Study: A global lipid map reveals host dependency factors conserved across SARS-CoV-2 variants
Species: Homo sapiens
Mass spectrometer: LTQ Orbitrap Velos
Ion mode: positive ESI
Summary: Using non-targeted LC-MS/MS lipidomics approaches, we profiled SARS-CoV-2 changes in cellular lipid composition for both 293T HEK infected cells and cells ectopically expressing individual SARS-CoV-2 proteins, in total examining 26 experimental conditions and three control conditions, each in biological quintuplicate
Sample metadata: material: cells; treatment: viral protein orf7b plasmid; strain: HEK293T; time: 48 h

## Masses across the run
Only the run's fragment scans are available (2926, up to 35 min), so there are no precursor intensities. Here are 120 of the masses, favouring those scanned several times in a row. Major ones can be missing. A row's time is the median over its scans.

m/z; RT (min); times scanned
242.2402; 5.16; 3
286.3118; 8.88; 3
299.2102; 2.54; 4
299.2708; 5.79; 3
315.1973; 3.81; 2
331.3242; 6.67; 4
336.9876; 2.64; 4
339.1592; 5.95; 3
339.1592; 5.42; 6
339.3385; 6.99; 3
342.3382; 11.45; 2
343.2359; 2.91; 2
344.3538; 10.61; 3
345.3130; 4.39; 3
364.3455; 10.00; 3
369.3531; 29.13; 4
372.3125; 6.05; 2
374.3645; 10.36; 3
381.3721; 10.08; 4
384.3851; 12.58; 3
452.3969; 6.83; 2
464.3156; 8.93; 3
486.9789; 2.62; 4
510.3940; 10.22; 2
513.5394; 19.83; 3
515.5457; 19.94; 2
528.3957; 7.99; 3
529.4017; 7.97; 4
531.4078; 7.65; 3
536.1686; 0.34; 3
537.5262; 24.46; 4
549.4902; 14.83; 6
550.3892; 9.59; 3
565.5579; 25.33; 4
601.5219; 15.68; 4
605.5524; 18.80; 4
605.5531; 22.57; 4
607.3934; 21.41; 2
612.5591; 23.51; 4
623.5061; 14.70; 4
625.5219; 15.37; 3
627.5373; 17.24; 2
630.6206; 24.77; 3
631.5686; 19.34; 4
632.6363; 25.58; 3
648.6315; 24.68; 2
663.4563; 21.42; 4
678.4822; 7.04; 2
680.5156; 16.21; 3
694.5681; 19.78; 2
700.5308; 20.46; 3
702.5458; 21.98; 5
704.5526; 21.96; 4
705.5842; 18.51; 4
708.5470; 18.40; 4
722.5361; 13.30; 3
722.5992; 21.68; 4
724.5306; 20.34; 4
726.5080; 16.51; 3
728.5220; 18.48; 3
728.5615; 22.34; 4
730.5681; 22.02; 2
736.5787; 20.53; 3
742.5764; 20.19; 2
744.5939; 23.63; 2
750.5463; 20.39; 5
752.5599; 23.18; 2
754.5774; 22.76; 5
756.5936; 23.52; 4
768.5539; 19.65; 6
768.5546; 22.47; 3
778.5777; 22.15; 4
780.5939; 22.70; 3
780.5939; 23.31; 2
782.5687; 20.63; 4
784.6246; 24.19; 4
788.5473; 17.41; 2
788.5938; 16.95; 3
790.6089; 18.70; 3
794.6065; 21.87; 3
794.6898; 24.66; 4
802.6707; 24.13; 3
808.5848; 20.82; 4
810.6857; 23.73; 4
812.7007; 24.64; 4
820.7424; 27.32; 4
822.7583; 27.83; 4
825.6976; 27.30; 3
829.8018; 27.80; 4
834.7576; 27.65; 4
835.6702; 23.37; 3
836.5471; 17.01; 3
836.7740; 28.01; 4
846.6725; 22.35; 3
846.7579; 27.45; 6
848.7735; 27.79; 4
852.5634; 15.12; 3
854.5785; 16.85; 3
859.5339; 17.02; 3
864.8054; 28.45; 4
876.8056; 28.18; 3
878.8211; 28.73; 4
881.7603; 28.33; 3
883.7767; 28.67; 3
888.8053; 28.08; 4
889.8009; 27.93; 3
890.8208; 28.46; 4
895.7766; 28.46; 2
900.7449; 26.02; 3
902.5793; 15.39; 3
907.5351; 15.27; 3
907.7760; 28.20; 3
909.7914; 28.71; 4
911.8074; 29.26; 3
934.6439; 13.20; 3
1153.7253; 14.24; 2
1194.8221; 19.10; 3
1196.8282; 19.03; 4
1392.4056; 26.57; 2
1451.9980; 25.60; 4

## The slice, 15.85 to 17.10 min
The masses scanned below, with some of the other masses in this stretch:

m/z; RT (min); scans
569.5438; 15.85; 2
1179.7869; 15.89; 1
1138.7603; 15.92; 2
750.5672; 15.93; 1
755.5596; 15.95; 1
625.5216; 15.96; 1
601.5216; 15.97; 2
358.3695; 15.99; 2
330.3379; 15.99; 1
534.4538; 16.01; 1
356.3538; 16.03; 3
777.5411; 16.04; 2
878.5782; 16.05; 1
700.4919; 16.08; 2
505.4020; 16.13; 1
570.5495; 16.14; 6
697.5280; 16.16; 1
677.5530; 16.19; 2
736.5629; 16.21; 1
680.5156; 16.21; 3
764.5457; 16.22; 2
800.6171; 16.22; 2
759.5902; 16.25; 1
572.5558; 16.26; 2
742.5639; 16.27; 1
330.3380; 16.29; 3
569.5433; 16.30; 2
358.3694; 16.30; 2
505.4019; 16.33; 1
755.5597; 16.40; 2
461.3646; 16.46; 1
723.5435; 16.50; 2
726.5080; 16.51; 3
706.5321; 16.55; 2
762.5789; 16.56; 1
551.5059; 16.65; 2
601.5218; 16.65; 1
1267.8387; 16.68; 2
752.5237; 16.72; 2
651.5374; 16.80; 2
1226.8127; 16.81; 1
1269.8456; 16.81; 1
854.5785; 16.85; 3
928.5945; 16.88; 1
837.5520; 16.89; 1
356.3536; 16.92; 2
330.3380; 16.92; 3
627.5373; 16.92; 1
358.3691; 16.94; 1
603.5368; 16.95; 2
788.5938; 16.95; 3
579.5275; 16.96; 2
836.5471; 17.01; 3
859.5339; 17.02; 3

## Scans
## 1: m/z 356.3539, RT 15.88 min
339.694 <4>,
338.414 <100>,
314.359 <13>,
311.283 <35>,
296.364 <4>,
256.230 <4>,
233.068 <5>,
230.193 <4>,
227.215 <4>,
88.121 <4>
The ion is C22H46NO2+. Some main peaks are unassigned, so the spectrum may be mixed.

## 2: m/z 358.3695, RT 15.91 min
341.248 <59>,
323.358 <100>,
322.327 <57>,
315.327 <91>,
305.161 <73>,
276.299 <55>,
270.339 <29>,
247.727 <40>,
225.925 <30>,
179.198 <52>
The ion is C22H48NO2+.

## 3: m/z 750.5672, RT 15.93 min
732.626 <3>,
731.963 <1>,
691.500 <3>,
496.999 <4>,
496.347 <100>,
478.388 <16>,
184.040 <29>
Tentative composition C40H81NO9P+. This scan alone may not settle the call.

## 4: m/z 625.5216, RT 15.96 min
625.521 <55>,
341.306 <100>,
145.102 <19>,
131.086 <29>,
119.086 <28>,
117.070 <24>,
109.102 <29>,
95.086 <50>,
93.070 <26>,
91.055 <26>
Tentative composition C41H69O4+.
Annotated peaks:
m/z 625.521 C41H69O4+ precursor
m/z 341.306 C21H41O3+
m/z 145.102 C11H13+
m/z 131.086 C10H11+
m/z 119.086 C9H11+
m/z 117.070 C9H9+
m/z 109.102 C8H13+
m/z 95.086 C7H11+
m/z 93.070 C7H9+
m/z 91.055 C7H7+

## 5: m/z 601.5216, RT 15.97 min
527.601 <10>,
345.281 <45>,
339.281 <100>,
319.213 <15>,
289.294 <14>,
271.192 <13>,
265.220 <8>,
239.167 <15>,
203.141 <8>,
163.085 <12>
Tentative composition C39H69O4+. Some main peaks are unassigned, so the spectrum may be mixed.

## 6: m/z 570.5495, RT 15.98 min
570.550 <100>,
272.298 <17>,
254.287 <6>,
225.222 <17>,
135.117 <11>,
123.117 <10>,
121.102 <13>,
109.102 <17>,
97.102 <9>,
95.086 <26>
Small ions: 135.117 C10H15+, 123.117 C9H15+, 121.102 C9H13+, 109.102 C8H13+, 97.102 C7H13+, 95.086 C7H11+. No confident formula. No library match.

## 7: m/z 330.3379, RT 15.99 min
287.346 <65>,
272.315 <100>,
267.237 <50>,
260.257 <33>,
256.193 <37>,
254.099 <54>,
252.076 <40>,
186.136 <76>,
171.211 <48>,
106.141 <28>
Tentative composition C20H44NO2+. Some main peaks are unassigned, so the spectrum may be mixed.

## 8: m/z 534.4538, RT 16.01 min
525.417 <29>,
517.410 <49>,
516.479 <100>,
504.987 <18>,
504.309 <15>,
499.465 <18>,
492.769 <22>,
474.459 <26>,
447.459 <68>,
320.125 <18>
Tentative composition C33H60NO4+. Some main peaks are unassigned, so the spectrum may be mixed.

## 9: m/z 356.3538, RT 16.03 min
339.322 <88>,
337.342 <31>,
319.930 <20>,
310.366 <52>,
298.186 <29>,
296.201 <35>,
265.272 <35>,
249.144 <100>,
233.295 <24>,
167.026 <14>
The ion is C22H46NO2+. Some main peaks are unassigned, so the spectrum may be mixed.

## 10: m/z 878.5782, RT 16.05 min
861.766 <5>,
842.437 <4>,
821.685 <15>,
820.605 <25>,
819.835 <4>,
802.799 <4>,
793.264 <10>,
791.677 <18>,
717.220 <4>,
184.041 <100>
Tentative composition C45H85NO13P+.
Annotated peaks:
m/z 184.041 C11H6NO2+

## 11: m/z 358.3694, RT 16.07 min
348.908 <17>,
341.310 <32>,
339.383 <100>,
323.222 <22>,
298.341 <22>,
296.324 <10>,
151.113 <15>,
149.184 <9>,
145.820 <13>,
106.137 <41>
Tentative composition C22H48NO2+.

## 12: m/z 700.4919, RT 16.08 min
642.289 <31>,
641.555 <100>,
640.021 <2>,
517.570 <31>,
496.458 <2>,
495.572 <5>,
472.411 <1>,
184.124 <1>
Tentative composition C36H72NNaO8P+. Some main peaks are unassigned, so the spectrum may be mixed.

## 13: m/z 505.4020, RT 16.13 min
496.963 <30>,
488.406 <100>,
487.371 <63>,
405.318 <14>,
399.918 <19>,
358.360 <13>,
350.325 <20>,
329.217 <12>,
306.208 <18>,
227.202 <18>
Tentative composition C30H53N2O4+. This scan alone may not settle the call. Some main peaks are unassigned, so the spectrum may be mixed.

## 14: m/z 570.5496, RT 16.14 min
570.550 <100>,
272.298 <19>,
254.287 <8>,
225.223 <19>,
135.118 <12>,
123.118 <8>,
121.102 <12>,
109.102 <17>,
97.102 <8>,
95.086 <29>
Small ions: 135.118 C10H15+, 123.118 C9H15+, 121.102 C9H13+, 109.102 C8H13+, 97.102 C7H13+, 95.086 C7H11+. No confident formula. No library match.

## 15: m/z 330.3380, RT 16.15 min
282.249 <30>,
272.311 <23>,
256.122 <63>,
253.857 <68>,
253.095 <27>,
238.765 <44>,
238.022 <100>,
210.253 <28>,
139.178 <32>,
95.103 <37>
Ion C20H44NO2+, likely [M+NH4]+ of C20H40O2; structure open. Some main peaks are unassigned, so the spectrum may be mixed.

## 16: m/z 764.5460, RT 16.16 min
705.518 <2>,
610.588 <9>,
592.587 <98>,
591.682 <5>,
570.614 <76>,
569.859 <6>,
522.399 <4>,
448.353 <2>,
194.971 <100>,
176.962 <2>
Tentative composition C40H79NO10P+. This scan alone may not settle the call.

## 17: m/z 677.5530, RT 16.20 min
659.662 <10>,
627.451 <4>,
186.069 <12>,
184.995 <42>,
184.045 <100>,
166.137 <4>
Tentative composition C45H73O4+. This scan alone may not settle the call. Some main peaks are unassigned, so the spectrum may be mixed.

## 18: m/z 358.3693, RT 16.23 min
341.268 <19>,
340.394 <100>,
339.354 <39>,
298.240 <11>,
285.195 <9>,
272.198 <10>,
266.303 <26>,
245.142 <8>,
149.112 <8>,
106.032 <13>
Tentative composition C22H48NO2+.

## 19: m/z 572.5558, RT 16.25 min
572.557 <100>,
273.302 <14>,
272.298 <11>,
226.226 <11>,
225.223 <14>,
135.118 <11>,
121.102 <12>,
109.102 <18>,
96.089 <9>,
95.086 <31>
Small ions: 135.118 C10H15+, 121.102 C9H13+, 109.102 C8H13+, 95.086 C7H11+. No confident formula. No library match.

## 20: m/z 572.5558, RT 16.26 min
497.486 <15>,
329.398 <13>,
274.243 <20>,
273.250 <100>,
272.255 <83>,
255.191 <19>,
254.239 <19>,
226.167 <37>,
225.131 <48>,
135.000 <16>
No confident formula. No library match.

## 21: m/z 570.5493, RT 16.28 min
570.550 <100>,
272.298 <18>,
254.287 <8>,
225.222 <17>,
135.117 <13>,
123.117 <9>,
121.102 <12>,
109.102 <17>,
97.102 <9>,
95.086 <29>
Small ions: 135.117 C10H15+, 123.117 C9H15+, 121.102 C9H13+, 109.102 C8H13+, 97.102 C7H13+, 95.086 C7H11+. No confident formula. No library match.

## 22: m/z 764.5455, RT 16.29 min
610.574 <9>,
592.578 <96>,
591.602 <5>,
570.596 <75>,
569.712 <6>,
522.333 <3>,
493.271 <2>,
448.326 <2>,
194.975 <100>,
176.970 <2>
Tentative composition C40H79NO10P+. This scan alone may not settle the call.

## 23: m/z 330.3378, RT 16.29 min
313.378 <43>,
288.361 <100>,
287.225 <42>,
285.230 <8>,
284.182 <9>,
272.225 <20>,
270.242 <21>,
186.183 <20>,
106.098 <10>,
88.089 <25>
Tentative composition C20H44NO2+. Some main peaks are unassigned, so the spectrum may be mixed.

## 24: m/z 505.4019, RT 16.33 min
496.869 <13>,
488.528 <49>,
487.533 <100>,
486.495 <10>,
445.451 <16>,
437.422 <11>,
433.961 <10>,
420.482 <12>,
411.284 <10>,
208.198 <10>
Tentative composition C30H53N2O4+. This scan alone may not settle the call. Some main peaks are unassigned, so the spectrum may be mixed.

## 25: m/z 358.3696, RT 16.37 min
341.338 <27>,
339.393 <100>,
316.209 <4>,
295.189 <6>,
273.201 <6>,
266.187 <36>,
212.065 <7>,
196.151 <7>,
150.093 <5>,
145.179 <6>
The ion is C22H48NO2+.

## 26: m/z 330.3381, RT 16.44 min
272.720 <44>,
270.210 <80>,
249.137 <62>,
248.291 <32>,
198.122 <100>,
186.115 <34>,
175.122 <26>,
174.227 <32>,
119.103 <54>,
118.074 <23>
Ion C20H44NO2+, likely [M+NH4]+ of C20H40O2; structure open. Some main peaks are unassigned, so the spectrum may be mixed.

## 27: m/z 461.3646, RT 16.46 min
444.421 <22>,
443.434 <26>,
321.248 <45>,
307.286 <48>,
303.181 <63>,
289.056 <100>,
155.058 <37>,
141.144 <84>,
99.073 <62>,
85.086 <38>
The ion is C29H49O4+. This scan alone may not settle the call. Some main peaks are unassigned, so the spectrum may be mixed.

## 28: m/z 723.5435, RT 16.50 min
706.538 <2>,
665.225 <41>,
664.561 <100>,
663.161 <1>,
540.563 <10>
The ion is C39H77N2NaO6P+. This scan alone may not settle the call.

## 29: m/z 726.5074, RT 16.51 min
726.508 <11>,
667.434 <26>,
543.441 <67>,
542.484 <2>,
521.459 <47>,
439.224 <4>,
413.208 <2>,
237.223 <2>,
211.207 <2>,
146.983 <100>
Ion C38H74NNaO8P+, likely [M+Na]+ of C38H74NO8P; structure open. Class: Glycerophospholipids.
Annotated peaks:
m/z 726.508 C38H74NNaO8P+ precursor
m/z 667.434 C35H65NaO8P+
m/z 543.441 C33H60NaO4+
m/z 521.459 C33H61O4+
m/z 146.983 C2H5NaO4P+

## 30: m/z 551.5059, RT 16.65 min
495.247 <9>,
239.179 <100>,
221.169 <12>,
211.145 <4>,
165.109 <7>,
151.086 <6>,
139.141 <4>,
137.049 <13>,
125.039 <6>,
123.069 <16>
Tentative composition C35H67O4+. This scan alone may not settle the call.

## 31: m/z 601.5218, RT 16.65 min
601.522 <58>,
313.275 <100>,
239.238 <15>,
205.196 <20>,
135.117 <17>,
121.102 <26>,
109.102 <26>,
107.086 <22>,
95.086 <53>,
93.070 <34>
Tentative composition C39H69O4+.
Annotated peaks:
m/z 601.522 C39H69O4+ precursor
m/z 313.275 C19H37O3+
m/z 239.238 C16H31O+
m/z 205.196 C15H25+
m/z 135.117 C10H15+
m/z 121.102 C9H13+
m/z 109.102 C8H13+
m/z 107.086 C8H11+
m/z 95.086 C7H11+
m/z 93.070 C7H9+

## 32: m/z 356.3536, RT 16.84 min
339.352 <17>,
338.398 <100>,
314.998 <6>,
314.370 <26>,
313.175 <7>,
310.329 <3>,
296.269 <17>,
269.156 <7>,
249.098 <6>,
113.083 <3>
The ion is C22H46NO2+. Some main peaks are unassigned, so the spectrum may be mixed.

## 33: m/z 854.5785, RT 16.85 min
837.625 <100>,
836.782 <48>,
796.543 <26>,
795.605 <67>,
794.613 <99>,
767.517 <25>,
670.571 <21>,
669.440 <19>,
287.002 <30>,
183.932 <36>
Tentative composition C43H85NO13P+. This scan alone may not settle the call.

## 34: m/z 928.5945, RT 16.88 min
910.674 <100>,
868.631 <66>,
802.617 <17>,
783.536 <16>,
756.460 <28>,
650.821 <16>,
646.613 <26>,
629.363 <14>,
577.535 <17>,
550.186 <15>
Tentative composition C49H87NO13P+.

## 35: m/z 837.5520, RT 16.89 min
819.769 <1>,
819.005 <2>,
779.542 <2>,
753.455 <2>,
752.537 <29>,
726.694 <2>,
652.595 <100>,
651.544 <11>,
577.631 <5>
Probably PI 34:1, C43H81O13P, as [M+H]+. This ion alone may not settle the call.
Annotated peaks:
m/z 651.544 C36H75O9+

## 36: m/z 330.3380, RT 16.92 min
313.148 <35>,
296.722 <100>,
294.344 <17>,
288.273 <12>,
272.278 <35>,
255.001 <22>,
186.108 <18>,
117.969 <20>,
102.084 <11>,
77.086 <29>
Tentative composition C20H44NO2+. Some main peaks are unassigned, so the spectrum may be mixed.

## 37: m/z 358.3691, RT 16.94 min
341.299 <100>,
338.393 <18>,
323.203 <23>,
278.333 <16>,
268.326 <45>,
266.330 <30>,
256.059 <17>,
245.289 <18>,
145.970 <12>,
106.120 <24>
Tentative composition C22H48NO2+. Some main peaks are unassigned, so the spectrum may be mixed.

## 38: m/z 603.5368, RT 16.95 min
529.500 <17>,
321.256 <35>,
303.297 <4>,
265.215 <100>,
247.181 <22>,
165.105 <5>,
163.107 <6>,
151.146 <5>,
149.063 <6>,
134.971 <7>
Tentative composition C39H71O4+.

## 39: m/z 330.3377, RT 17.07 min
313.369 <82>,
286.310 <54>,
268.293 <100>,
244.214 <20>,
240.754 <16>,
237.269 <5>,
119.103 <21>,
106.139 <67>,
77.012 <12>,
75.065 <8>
Tentative composition C20H44NO2+. Some main peaks are unassigned, so the spectrum may be mixed.

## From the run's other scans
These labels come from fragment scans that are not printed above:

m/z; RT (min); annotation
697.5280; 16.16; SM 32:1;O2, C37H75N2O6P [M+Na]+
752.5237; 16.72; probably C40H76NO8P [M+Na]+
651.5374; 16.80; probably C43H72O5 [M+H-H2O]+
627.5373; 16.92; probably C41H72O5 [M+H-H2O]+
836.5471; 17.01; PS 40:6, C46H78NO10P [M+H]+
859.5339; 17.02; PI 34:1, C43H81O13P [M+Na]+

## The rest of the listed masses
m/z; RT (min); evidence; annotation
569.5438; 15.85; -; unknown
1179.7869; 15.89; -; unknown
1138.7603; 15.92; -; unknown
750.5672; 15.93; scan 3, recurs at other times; tentatively C40H81NO9P+ (perhaps background, or a peak's tail)
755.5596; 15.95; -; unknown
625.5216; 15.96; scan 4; tentatively C41H69O4+
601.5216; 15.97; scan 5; tentatively C39H69O4+ (the spectrum may be mixed)
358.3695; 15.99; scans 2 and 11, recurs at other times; probably C22H48NO2+ (perhaps background, or a peak's tail)
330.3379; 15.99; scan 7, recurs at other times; tentatively C20H44NO2+ (the spectrum may be mixed) (perhaps background, or a peak's tail)
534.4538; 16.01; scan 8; tentatively C33H60NO4+ (the spectrum may be mixed)
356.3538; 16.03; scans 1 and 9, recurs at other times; probably C22H46NO2+ (the spectrum may be mixed) (perhaps background, or a peak's tail)
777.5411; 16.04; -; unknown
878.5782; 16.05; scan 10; tentatively C45H85NO13P+
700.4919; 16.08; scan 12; tentatively C36H72NNaO8P+ (the spectrum may be mixed)
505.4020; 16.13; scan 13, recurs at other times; tentatively C30H53N2O4+ (the spectrum may be mixed) (perhaps background, or a peak's tail)
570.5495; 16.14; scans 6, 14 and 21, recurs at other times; unknown (perhaps background, or a peak's tail)
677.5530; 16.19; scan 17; tentatively C45H73O4+ (the spectrum may be mixed)
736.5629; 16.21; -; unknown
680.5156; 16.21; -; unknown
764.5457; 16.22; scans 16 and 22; tentatively C40H79NO10P+
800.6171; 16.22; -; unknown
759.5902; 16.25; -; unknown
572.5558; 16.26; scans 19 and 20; unknown
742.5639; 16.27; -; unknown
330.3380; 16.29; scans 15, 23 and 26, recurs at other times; probably C20H40O2 [M+NH4]+ (the spectrum may be mixed) (perhaps background, or a peak's tail)
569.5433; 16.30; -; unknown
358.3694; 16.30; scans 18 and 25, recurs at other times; tentatively C22H48NO2+ (perhaps background, or a peak's tail)
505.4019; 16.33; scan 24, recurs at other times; tentatively C30H53N2O4+ (the spectrum may be mixed) (perhaps background, or a peak's tail)
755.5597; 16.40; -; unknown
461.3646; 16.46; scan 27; probably C29H49O4+ (the spectrum may be mixed)
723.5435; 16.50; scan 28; probably C39H77N2NaO6P+
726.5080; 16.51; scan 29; probably C38H74NO8P [M+Na]+
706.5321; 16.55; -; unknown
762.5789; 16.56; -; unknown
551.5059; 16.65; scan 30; tentatively C35H67O4+
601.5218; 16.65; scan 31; tentatively C39H69O4+
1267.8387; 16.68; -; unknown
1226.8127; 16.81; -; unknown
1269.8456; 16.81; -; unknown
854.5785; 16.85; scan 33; tentatively C43H85NO13P+
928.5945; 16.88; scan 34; tentatively C49H87NO13P+
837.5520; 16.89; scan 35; likely PI 34:1, C43H81O13P [M+H]+
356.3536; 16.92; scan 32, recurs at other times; probably C22H46NO2+ (the spectrum may be mixed) (perhaps background, or a peak's tail)
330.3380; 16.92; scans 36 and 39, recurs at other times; tentatively C20H44NO2+ (the spectrum may be mixed) (perhaps background, or a peak's tail)
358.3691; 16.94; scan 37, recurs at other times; tentatively C22H48NO2+ (the spectrum may be mixed) (perhaps background, or a peak's tail)
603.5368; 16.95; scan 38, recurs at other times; tentatively C39H71O4+ (perhaps background, or a peak's tail)
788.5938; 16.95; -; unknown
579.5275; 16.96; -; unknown